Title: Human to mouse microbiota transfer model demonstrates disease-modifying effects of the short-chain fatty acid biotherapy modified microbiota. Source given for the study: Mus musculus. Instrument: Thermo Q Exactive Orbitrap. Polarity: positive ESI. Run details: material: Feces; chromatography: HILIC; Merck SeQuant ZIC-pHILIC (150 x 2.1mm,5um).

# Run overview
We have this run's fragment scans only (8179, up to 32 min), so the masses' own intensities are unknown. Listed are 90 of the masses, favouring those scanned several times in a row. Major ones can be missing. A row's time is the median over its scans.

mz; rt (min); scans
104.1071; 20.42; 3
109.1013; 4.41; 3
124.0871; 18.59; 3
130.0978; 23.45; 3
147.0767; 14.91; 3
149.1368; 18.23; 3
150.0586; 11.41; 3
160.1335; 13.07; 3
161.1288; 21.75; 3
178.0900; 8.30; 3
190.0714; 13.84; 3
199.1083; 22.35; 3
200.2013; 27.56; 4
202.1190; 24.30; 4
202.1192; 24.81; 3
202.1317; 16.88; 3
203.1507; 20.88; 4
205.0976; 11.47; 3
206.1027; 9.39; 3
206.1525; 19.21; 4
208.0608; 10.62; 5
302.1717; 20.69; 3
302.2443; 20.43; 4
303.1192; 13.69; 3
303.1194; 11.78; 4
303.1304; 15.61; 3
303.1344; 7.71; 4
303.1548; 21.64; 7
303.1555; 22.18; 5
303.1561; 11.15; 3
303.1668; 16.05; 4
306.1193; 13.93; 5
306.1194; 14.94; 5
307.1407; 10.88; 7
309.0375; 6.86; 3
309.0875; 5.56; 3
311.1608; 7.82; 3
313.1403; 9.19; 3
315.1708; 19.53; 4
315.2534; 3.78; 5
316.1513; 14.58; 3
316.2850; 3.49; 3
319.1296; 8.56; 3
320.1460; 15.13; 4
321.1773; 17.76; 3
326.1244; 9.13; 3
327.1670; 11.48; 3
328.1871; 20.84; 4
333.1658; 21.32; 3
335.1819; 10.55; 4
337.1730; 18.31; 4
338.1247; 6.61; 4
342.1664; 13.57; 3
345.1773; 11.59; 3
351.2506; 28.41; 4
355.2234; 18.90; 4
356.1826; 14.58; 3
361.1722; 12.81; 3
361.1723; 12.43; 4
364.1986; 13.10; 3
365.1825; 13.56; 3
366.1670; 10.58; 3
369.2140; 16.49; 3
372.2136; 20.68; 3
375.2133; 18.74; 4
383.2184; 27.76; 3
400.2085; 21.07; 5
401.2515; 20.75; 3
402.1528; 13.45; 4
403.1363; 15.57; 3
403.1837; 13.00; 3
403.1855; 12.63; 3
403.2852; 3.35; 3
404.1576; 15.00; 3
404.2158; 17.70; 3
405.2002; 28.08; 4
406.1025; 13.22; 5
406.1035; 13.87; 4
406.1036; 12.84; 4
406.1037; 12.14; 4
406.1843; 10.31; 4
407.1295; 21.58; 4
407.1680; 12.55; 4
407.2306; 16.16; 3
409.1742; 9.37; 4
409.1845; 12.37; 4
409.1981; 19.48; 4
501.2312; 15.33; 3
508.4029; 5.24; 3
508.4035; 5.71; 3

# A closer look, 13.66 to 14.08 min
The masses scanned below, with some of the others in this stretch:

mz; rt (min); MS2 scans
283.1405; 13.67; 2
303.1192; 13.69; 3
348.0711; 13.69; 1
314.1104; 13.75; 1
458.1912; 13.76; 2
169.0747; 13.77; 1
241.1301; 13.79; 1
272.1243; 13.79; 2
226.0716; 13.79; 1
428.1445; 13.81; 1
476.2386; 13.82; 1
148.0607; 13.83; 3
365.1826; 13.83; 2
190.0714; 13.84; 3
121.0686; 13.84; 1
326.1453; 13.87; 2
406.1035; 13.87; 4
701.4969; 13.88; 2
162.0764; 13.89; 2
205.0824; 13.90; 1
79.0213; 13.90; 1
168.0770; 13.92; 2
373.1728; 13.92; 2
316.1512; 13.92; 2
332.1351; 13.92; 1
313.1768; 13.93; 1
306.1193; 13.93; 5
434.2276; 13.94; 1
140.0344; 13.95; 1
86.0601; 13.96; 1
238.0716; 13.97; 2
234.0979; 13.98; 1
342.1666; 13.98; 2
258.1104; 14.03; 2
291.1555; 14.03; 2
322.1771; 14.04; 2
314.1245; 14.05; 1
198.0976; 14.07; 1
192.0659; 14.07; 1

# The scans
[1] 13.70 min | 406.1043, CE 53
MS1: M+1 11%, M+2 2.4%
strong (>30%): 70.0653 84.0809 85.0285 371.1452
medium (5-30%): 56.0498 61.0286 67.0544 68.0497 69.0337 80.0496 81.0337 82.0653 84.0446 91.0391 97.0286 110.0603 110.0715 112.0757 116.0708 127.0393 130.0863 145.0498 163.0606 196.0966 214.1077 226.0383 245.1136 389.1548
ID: Small ions: 163.0606 C6H11O5+, 145.0498 C6H9O4+, 130.0863 C6H12NO2+, 127.0393 C6H7O3+, 116.0708 C5H10NO2+, 112.0757 C6H10NO+, 110.0715 C5H8N3+, 110.0603 C6H8NO+, 97.0286 C5H5O2+, 91.0391 C3H7O3+, 85.0285 C4H5O2+, 84.0809 C5H10N+, 84.0446 C4H6NO+, 82.0653 C5H8N+, 81.0337 C5H5O+, 80.0496 C5H6N+, 70.0653 C4H8N+, 69.0337 C4H5O+, 68.0497 C4H6N+, 67.0544 C5H7+, 61.0286 C2H5O2+, 56.0498 C3H6N+. Commonly read as 163.0606 (hexose oxonium), 84.0809 (lysine or pipecolate immonium), 84.0446 (glutamate or glutamine fragment), though other structures fit.

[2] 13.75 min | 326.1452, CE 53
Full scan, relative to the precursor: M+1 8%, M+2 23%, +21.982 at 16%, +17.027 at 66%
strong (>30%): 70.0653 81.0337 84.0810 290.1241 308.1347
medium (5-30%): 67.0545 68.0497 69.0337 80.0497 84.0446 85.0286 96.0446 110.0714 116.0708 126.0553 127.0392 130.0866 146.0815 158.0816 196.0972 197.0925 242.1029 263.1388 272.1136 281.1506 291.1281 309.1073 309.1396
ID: Composition C12H24NO9+; not identified further.
Peaks:
- 308.1347 C12H22NO8+ (loss of H2O)
- 290.1241 C12H20NO7+ (loss of 2 H2O)
- 272.1136 C12H18NO6+ (loss of 3 H2O)
- 242.1029 C11H16NO5+
- 196.0972 C10H14NO3+
- 158.0816 C7H12NO3+
- 146.0815 C6H12NO3+
- 130.0866 C6H12NO2+
- 127.0392 C6H7O3+
- 126.0553 C6H8NO2+
- 116.0708 C5H10NO2+
- 96.0446 C5H6NO+
- 85.0286 C4H5O2+
- 84.0810 C5H10N+
- 84.0446 C4H6NO+
- 81.0337 C5H5O+
- 80.0497 C5H6N+
- 70.0653 C4H8N+
- 69.0337 C4H5O+
- 68.0497 C4H6N+
- 67.0545 C5H7+

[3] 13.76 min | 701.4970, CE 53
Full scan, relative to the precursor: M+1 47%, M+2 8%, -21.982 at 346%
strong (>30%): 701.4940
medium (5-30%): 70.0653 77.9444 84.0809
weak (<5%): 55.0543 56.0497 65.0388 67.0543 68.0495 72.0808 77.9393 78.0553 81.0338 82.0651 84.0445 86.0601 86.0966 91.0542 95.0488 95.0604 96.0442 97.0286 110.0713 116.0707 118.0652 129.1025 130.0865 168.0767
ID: Small ions: 168.0767 C7H10N3O2+, 130.0865 C6H12NO2+, 129.1025 C6H13N2O+, 118.0652 C8H8N+, 116.0707 C5H10NO2+, 110.0713 C5H8N3+, 97.0286 C5H5O2+, 96.0442 C5H6NO+, 95.0604 C5H7N2+, 91.0542 C7H7+, 86.0966 C5H12N+, 86.0601 C4H8NO+, 84.0809 C5H10N+, 84.0445 C4H6NO+, 82.0651 C5H8N+, 81.0338 C5H5O+, 78.0553 C2H8NO2+, 72.0808 C4H10N+, 70.0653 C4H8N+, 68.0495 C4H6N+, 67.0543 C5H7+, 65.0388 C5H5+, 56.0497 C3H6N+, 55.0543 C4H7+. Commonly read as 86.0966 (leucine or isoleucine immonium), 84.0809 (lysine or pipecolate immonium), 84.0445 (glutamate or glutamine fragment), though other structures fit.

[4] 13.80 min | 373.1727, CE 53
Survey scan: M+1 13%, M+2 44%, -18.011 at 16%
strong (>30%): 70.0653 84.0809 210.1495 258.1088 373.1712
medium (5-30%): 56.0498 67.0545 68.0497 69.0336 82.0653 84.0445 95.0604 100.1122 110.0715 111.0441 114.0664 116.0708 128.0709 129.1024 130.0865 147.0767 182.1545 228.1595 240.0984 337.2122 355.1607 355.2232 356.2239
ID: Ion formula probably C15H25N4O7+. This spectrum alone may not be enough to confirm it.
Structure candidates for C15H24N4O7 [M+H]+, most likely first:
- PyroGlu-Asp-Lys, NCCCCC(NC(=O)C(CC(=O)O)NC(=O)C1CCC(=O)N1)C(=O)O 0.12
- not listed 0.88
Peaks:
- 373.1712 C15H25N4O7+ precursor
- 355.1607 C15H23N4O6+ (loss of H2O)
- 258.1088 C10H16N3O5+
- 240.0984 C10H14N3O4+
- 228.1595 C12H22NO3+
- 210.1495 C12H20NO2+
- 182.1545 C11H20NO+
- 147.0767 C5H11N2O3+
- 130.0865 C6H12NO2+
- 129.1024 C6H13N2O+
- 128.0709 C6H10NO2+
- 116.0708 C5H10NO2+
- 114.0664 C4H8N3O+
- 111.0441 C6H7O2+
- 110.0715 C5H8N3+
- 100.1122 C6H14N+
- 95.0604 C5H7N2+
- 84.0809 C5H10N+
- 84.0445 C4H6NO+
- 82.0653 C5H8N+
- 70.0653 C4H8N+
- 69.0336 C4H5O+
- 68.0497 C4H6N+
- 67.0545 C5H7+
- 56.0498 C3H6N+

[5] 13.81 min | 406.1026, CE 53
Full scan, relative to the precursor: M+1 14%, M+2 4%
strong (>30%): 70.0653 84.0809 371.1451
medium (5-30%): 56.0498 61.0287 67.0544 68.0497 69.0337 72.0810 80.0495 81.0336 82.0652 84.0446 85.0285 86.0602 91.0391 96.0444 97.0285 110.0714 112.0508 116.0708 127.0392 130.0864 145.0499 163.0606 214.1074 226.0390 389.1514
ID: Neutral losses: C6H12O6 to 226.0390. Small ions: 163.0606 C6H11O5+, 145.0499 C6H9O4+, 130.0864 C6H12NO2+, 127.0392 C6H7O3+, 116.0708 C5H10NO2+, 112.0508 C4H6N3O+, 110.0714 C5H8N3+, 97.0285 C5H5O2+, 96.0444 C5H6NO+, 91.0391 C3H7O3+, 86.0602 C4H8NO+, 85.0285 C4H5O2+, 84.0809 C5H10N+, 84.0446 C4H6NO+, 82.0652 C5H8N+, 81.0336 C5H5O+, 80.0495 C5H6N+, 72.0810 C4H10N+, 70.0653 C4H8N+, 69.0337 C4H5O+, 68.0497 C4H6N+, 67.0544 C5H7+, 61.0287 C2H5O2+, 56.0498 C3H6N+. Commonly read as 84.0809 (lysine or pipecolate immonium), 84.0446 (glutamate or glutamine fragment), 70.0653 (proline immonium), though other structures fit.

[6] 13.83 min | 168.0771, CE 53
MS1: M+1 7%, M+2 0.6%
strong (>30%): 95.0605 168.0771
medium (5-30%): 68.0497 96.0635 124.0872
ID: [M+H]+ of C7H9N3O2; probably Spinacine, O=C(O)C1Cc2[nH]cnc2CN1 or a near isomer. Likely class: Carboxylic acids and derivatives.
Structure candidates for C7H9N3O2 [M+H]+, most likely first:
- Spinacine, O=C(O)C1Cc2[nH]cnc2CN1 0.43
- not listed 0.57
Peaks:
- 168.0771 C7H10N3O2+ precursor
- 124.0872 C6H10N3+ (loss of CO2)
- 95.0605 C5H7N2+ (loss of C2H3NO2)
- 68.0497 C4H6N+

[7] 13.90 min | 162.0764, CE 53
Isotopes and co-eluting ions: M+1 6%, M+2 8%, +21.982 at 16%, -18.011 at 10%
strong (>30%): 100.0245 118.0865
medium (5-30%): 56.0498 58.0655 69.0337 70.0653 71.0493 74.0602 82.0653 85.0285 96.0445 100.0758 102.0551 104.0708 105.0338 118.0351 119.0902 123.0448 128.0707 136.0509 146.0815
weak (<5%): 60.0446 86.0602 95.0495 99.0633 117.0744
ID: Likely formula C6H11NO4 ([M+H]+, ion C6H12NO4+).
Peaks:
- 118.0865 C5H12NO2+ (loss of CO2)
- 104.0708 C4H10NO2+ (loss of C2H2O2)
- 102.0551 C4H8NO2+ (loss of C2H4O2)
- 100.0758 C5H10NO+ (loss of CH2O3)
- 96.0445 C5H6NO+
- 86.0602 C4H8NO+ (loss of C2H4O3)
- 85.0285 C4H5O2+ (loss of C2H7NO2)
- 82.0653 C5H8N+ (loss of CH4O4)
- 74.0602 C3H8NO+ (loss of C3H4O3)
- 71.0493 C4H7O+ (loss of C2H5NO3)
- 70.0653 C4H8N+ (loss of C2H4O4)
- 69.0337 C4H5O+ (loss of C2H7NO3)
- 60.0446 C2H6NO+
- 58.0655 C3H8N+
- 56.0498 C3H6N+

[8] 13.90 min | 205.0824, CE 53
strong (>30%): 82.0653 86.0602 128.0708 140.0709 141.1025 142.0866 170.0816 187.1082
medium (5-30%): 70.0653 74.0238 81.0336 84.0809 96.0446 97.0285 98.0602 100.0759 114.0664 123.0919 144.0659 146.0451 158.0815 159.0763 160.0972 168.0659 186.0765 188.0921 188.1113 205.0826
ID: Ion formula probably C7H13N2O5+. This spectrum alone may not be enough to confirm it. The spectrum may be mixed.

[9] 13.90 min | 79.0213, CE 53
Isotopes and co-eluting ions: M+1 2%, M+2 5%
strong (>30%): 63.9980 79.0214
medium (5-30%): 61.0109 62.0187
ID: [M+H]+ of C2H6OS: Dimethyl sulfoxide, C[S+](C)[O-].
Structure candidates for C2H6OS [M+H]+, most likely first:
- Dimethyl sulfoxide, C[S+](C)[O-] 0.90
- not listed 0.10
Peaks:
- 79.0214 C2H7OS+ precursor
- 61.0109 C2H5S+ (loss of H2O)

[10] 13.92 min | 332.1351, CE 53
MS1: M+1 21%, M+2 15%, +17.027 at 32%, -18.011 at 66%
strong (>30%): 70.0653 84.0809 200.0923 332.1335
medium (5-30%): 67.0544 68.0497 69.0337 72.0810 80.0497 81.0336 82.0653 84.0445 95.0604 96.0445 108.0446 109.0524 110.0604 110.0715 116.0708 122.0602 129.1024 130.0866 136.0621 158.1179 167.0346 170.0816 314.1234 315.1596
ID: Ion formula probably C14H22NO8+. This spectrum alone may not be enough to confirm it.
Peaks:
- 332.1335 C14H22NO8+ precursor
- 314.1234 C14H20NO7+ (loss of H2O)
- 200.0923 C9H14NO4+
- 170.0816 C8H12NO3+
- 167.0346 C8H7O4+
- 158.1179 C8H16NO2+
- 130.0866 C6H12NO2+
- 122.0602 C7H8NO+
- 116.0708 C5H10NO2+
- 110.0604 C6H8NO+
- 109.0524 C6H7NO+•
- 108.0446 C6H6NO+
- 96.0445 C5H6NO+
- 84.0809 C5H10N+
- 84.0445 C4H6NO+
- 82.0653 C5H8N+
- 81.0336 C5H5O+
- 80.0497 C5H6N+
- 72.0810 C4H10N+
- 70.0653 C4H8N+
- 69.0337 C4H5O+
- 68.0497 C4H6N+
- 67.0544 C5H7+

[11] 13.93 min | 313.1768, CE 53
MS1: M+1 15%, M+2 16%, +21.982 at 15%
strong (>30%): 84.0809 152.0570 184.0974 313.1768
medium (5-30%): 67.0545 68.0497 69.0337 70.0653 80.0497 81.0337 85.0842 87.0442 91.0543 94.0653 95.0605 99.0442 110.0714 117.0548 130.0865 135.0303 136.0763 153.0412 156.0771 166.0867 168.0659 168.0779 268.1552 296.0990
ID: Neutral losses: CH3NO to 268.1552. Small ions: 168.0659 C8H10NO3+, 166.0867 C9H12NO2+, 136.0763 C8H10NO+, 135.0303 C5H3N4O+, 130.0865 C6H12NO2+, 117.0548 C5H9O3+, 110.0714 C5H8N3+, 99.0442 C5H7O2+, 95.0605 C5H7N2+, 94.0653 C6H8N+, 91.0543 C7H7+, 87.0442 C4H7O2+, 84.0809 C5H10N+, 81.0337 C5H5O+, 80.0497 C5H6N+, 70.0653 C4H8N+, 69.0337 C4H5O+, 68.0497 C4H6N+, 67.0545 C5H7+. Commonly read as 110.0714 (histidine immonium), 84.0809 (lysine or pipecolate immonium), 70.0653 (proline immonium), though other structures fit.

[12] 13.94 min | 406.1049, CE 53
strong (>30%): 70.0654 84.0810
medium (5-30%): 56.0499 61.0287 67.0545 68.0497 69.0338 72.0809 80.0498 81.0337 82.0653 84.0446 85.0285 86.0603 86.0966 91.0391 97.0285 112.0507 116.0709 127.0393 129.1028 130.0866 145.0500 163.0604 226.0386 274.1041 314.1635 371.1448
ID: Candidate ion formulas, none certain: C16H19F3N3O4S+, score 0.79; C16H21N3NaO6S+, score 0.18. If right, neutral C16H18F3N3O4S, [M+H]+. Assuming C16H19F3N3O4S+: fragments: 145.0500 C6H9O4+, 130.0866 C6H12NO2+, 129.1028 C6H13N2O+, 116.0709 C5H10NO2+, 112.0507 C4H6N3O+, 97.0285 C5H5O2+, 91.0391 C3H7O3+, 86.0966 C5H12N+, 86.0603 C4H8NO+, 85.0285 C4H5O2+, 84.0810 C5H10N+, 84.0446 C4H6NO+, 82.0653 C5H8N+, 81.0337 C5H5O+, 72.0809 C4H10N+, 70.0654 C4H8N+, 69.0338 C4H5O+, 68.0497 C4H6N+, 67.0545 C5H7+, 61.0287 C2H5O2+, 56.0499 C3H6N+. The spectrum may be mixed.

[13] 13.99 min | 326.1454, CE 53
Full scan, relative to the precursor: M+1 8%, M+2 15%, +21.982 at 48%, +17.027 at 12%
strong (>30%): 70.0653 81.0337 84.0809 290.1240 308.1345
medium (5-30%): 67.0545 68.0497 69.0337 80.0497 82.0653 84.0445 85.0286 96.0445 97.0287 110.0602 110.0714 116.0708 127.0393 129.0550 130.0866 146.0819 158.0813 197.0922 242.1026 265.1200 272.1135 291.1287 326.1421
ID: Likely formula C12H23NO9 ([M+H]+, ion C12H24NO9+).
Peaks:
- 326.1421 C12H24NO9+ precursor
- 308.1345 C12H22NO8+ (loss of H2O)
- 290.1240 C12H20NO7+ (loss of 2 H2O)
- 272.1135 C12H18NO6+ (loss of 3 H2O)
- 242.1026 C11H16NO5+
- 158.0813 C7H12NO3+
- 146.0819 C6H12NO3+
- 130.0866 C6H12NO2+
- 129.0550 C6H9O3+
- 127.0393 C6H7O3+
- 116.0708 C5H10NO2+
- 110.0602 C6H8NO+
- 97.0287 C5H5O2+
- 96.0445 C5H6NO+
- 85.0286 C4H5O2+
- 84.0809 C5H10N+
- 84.0445 C4H6NO+
- 82.0653 C5H8N+
- 81.0337 C5H5O+
- 80.0497 C5H6N+
- 70.0653 C4H8N+
- 69.0337 C4H5O+
- 68.0497 C4H6N+
- 67.0545 C5H7+

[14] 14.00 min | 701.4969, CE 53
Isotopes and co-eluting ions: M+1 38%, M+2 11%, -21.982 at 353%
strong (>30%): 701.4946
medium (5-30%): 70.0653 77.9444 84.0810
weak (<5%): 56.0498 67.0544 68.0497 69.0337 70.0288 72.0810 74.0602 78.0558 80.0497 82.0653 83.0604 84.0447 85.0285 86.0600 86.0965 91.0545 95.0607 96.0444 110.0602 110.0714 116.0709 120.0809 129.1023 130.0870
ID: Small ions: 130.0870 C6H12NO2+, 129.1023 C6H13N2O+, 120.0809 C8H10N+, 116.0709 C5H10NO2+, 110.0714 C5H8N3+, 110.0602 C6H8NO+, 96.0444 C5H6NO+, 95.0607 C5H7N2+, 91.0545 C7H7+, 86.0965 C5H12N+, 86.0600 C4H8NO+, 85.0285 C4H5O2+, 84.0810 C5H10N+, 84.0447 C4H6NO+, 83.0604 C4H7N2+, 82.0653 C5H8N+, 80.0497 C5H6N+, 74.0602 C3H8NO+, 72.0810 C4H10N+, 70.0653 C4H8N+, 70.0288 C3H4NO+, 69.0337 C4H5O+, 68.0497 C4H6N+, 67.0544 C5H7+, 56.0498 C3H6N+. Commonly read as 84.0810 (lysine or pipecolate immonium), 84.0447 (glutamate or glutamine fragment), 70.0653 (proline immonium), though other structures fit.

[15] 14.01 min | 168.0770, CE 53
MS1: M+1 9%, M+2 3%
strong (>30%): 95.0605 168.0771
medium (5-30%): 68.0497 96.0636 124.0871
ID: Likely Spinacine, O=C(O)C1Cc2[nH]cnc2CN1 (C7H9N3O2, [M+H]+). Likely class: Carboxylic acids and derivatives.
Structure candidates for C7H9N3O2 [M+H]+, most likely first:
- Spinacine, O=C(O)C1Cc2[nH]cnc2CN1 0.86
- not listed 0.14
Peaks:
- 168.0771 C7H10N3O2+ precursor
- 124.0871 C6H10N3+ (loss of CO2)
- 95.0605 C5H7N2+ (loss of C2H3NO2)
- 68.0497 C4H6N+

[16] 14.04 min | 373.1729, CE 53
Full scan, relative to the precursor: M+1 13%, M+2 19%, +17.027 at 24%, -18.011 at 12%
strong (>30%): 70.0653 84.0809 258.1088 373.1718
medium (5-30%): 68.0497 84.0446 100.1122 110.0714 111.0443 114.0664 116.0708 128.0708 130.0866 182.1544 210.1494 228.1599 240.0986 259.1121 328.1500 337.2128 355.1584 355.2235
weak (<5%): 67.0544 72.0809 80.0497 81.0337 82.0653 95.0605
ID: Ion formula probably C15H25N4O7+. This spectrum alone may not be enough to confirm it.
Structure candidates for C15H24N4O7 [M+H]+, most likely first:
- PyroGlu-Asp-Lys, NCCCCC(NC(=O)C(CC(=O)O)NC(=O)C1CCC(=O)N1)C(=O)O 0.12
- not listed 0.88
Peaks:
- 373.1718 C15H25N4O7+ precursor
- 328.1500 C14H22N3O6+ (loss of CH3NO)
- 258.1088 C10H16N3O5+
- 240.0986 C10H14N3O4+
- 228.1599 C12H22NO3+
- 210.1494 C12H20NO2+
- 182.1544 C11H20NO+
- 130.0866 C6H12NO2+
- 128.0708 C6H10NO2+
- 116.0708 C5H10NO2+
- 114.0664 C4H8N3O+
- 111.0443 C6H7O2+
- 110.0714 C5H8N3+
- 100.1122 C6H14N+
- 95.0605 C5H7N2+
- 84.0809 C5H10N+
- 84.0446 C4H6NO+
- 82.0653 C5H8N+
- 81.0337 C5H5O+
- 80.0497 C5H6N+
- 72.0809 C4H10N+
- 70.0653 C4H8N+
- 68.0497 C4H6N+
- 67.0544 C5H7+

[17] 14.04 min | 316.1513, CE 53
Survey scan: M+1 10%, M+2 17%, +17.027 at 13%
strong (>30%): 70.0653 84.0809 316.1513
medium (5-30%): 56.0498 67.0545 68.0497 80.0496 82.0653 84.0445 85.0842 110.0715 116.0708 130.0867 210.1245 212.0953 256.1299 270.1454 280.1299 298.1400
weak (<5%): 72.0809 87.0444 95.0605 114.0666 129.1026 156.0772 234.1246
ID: Likely formula C13H21N3O6 ([M+H]+, ion C13H22N3O6+).
Structure candidates for C13H21N3O6 [M+H]+, most likely first:
- Trofinetide, CC1(C(=O)NC(CCC(=O)O)C(=O)O)CCCN1C(=O)CN 0.32
- not listed 0.68
Peaks:
- 316.1513 C13H22N3O6+ precursor
- 298.1400 C13H20N3O5+ (loss of H2O)
- 280.1299 C13H18N3O4+ (loss of 2 H2O)
- 270.1454 C12H20N3O4+ (loss of CH2O2)
- 256.1299 C11H18N3O4+ (loss of C2H4O2)
- 234.1246 C12H16N3O2+
- 210.1245 C10H16N3O2+
- 156.0772 C6H10N3O2+
- 130.0867 C6H12NO2+
- 129.1026 C6H13N2O+
- 116.0708 C5H10NO2+
- 114.0666 C4H8N3O+
- 110.0715 C5H8N3+
- 95.0605 C5H7N2+
- 87.0444 C4H7O2+
- 84.0809 C5H10N+
- 84.0445 C4H6NO+
- 82.0653 C5H8N+
- 80.0496 C5H6N+
- 72.0809 C4H10N+
- 70.0653 C4H8N+
- 68.0497 C4H6N+
- 67.0545 C5H7+
- 56.0498 C3H6N+

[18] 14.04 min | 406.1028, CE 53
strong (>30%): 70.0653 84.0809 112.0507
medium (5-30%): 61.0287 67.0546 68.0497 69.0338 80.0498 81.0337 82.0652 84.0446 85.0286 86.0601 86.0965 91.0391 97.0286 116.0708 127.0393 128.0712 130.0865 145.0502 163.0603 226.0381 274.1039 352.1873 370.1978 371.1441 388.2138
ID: Candidate ion formulas, none certain: C13H20N5O8S+, score 0.11. Small ions: 163.0603 C6H11O5+, 145.0502 C6H9O4+, 130.0865 C6H12NO2+, 128.0712 C6H10NO2+, 127.0393 C6H7O3+, 116.0708 C5H10NO2+, 112.0507 C4H6N3O+, 97.0286 C5H5O2+, 91.0391 C3H7O3+, 86.0965 C5H12N+, 86.0601 C4H8NO+, 85.0286 C4H5O2+, 84.0809 C5H10N+, 84.0446 C4H6NO+, 82.0652 C5H8N+, 81.0337 C5H5O+, 80.0498 C5H6N+, 70.0653 C4H8N+, 69.0338 C4H5O+, 68.0497 C4H6N+, 67.0546 C5H7+, 61.0287 C2H5O2+. Commonly read as 84.0809 (lysine or pipecolate immonium), 84.0446 (glutamate or glutamine fragment), 70.0653 (proline immonium), though other structures fit. The spectrum may be mixed.

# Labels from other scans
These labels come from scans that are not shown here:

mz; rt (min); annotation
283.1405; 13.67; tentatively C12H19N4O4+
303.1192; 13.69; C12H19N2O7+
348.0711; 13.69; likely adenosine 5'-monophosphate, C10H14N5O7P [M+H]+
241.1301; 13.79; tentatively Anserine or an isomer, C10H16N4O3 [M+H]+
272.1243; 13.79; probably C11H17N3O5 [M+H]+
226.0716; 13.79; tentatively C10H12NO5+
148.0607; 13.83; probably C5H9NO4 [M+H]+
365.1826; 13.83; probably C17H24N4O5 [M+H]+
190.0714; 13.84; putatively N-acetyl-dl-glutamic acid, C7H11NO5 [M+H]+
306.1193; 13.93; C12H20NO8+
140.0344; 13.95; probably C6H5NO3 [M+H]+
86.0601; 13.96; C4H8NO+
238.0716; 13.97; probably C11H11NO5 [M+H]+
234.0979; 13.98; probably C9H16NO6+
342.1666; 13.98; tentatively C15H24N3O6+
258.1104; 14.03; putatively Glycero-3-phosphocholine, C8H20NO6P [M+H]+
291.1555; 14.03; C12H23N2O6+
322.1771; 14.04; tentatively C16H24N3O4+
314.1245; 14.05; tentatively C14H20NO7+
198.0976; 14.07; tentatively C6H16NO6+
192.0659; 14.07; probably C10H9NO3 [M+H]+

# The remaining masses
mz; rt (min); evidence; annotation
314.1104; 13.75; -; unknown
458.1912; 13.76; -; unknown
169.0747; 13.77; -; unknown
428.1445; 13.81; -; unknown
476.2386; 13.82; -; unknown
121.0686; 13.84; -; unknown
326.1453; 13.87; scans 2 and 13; probably C12H23NO9 [M+H]+
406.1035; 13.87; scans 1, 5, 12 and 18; unknown
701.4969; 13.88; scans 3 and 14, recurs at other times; unknown (perhaps background, or a peak's tail)
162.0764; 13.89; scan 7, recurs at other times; probably C6H11NO4 [M+H]+ (perhaps background, or a peak's tail)
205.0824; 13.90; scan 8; tentatively C7H13N2O5+ (the spectrum may be mixed)
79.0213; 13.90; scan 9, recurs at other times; Dimethyl sulfoxide, C2H6OS [M+H]+, usually a lab contaminant (perhaps background, or a peak's tail)
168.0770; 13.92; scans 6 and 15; likely Spinacine or an isomer, C7H9N3O2 [M+H]+
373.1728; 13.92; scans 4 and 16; tentatively C15H25N4O7+
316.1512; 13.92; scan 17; probably C13H21N3O6 [M+H]+
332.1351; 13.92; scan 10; tentatively C14H22NO8+
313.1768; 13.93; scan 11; unknown
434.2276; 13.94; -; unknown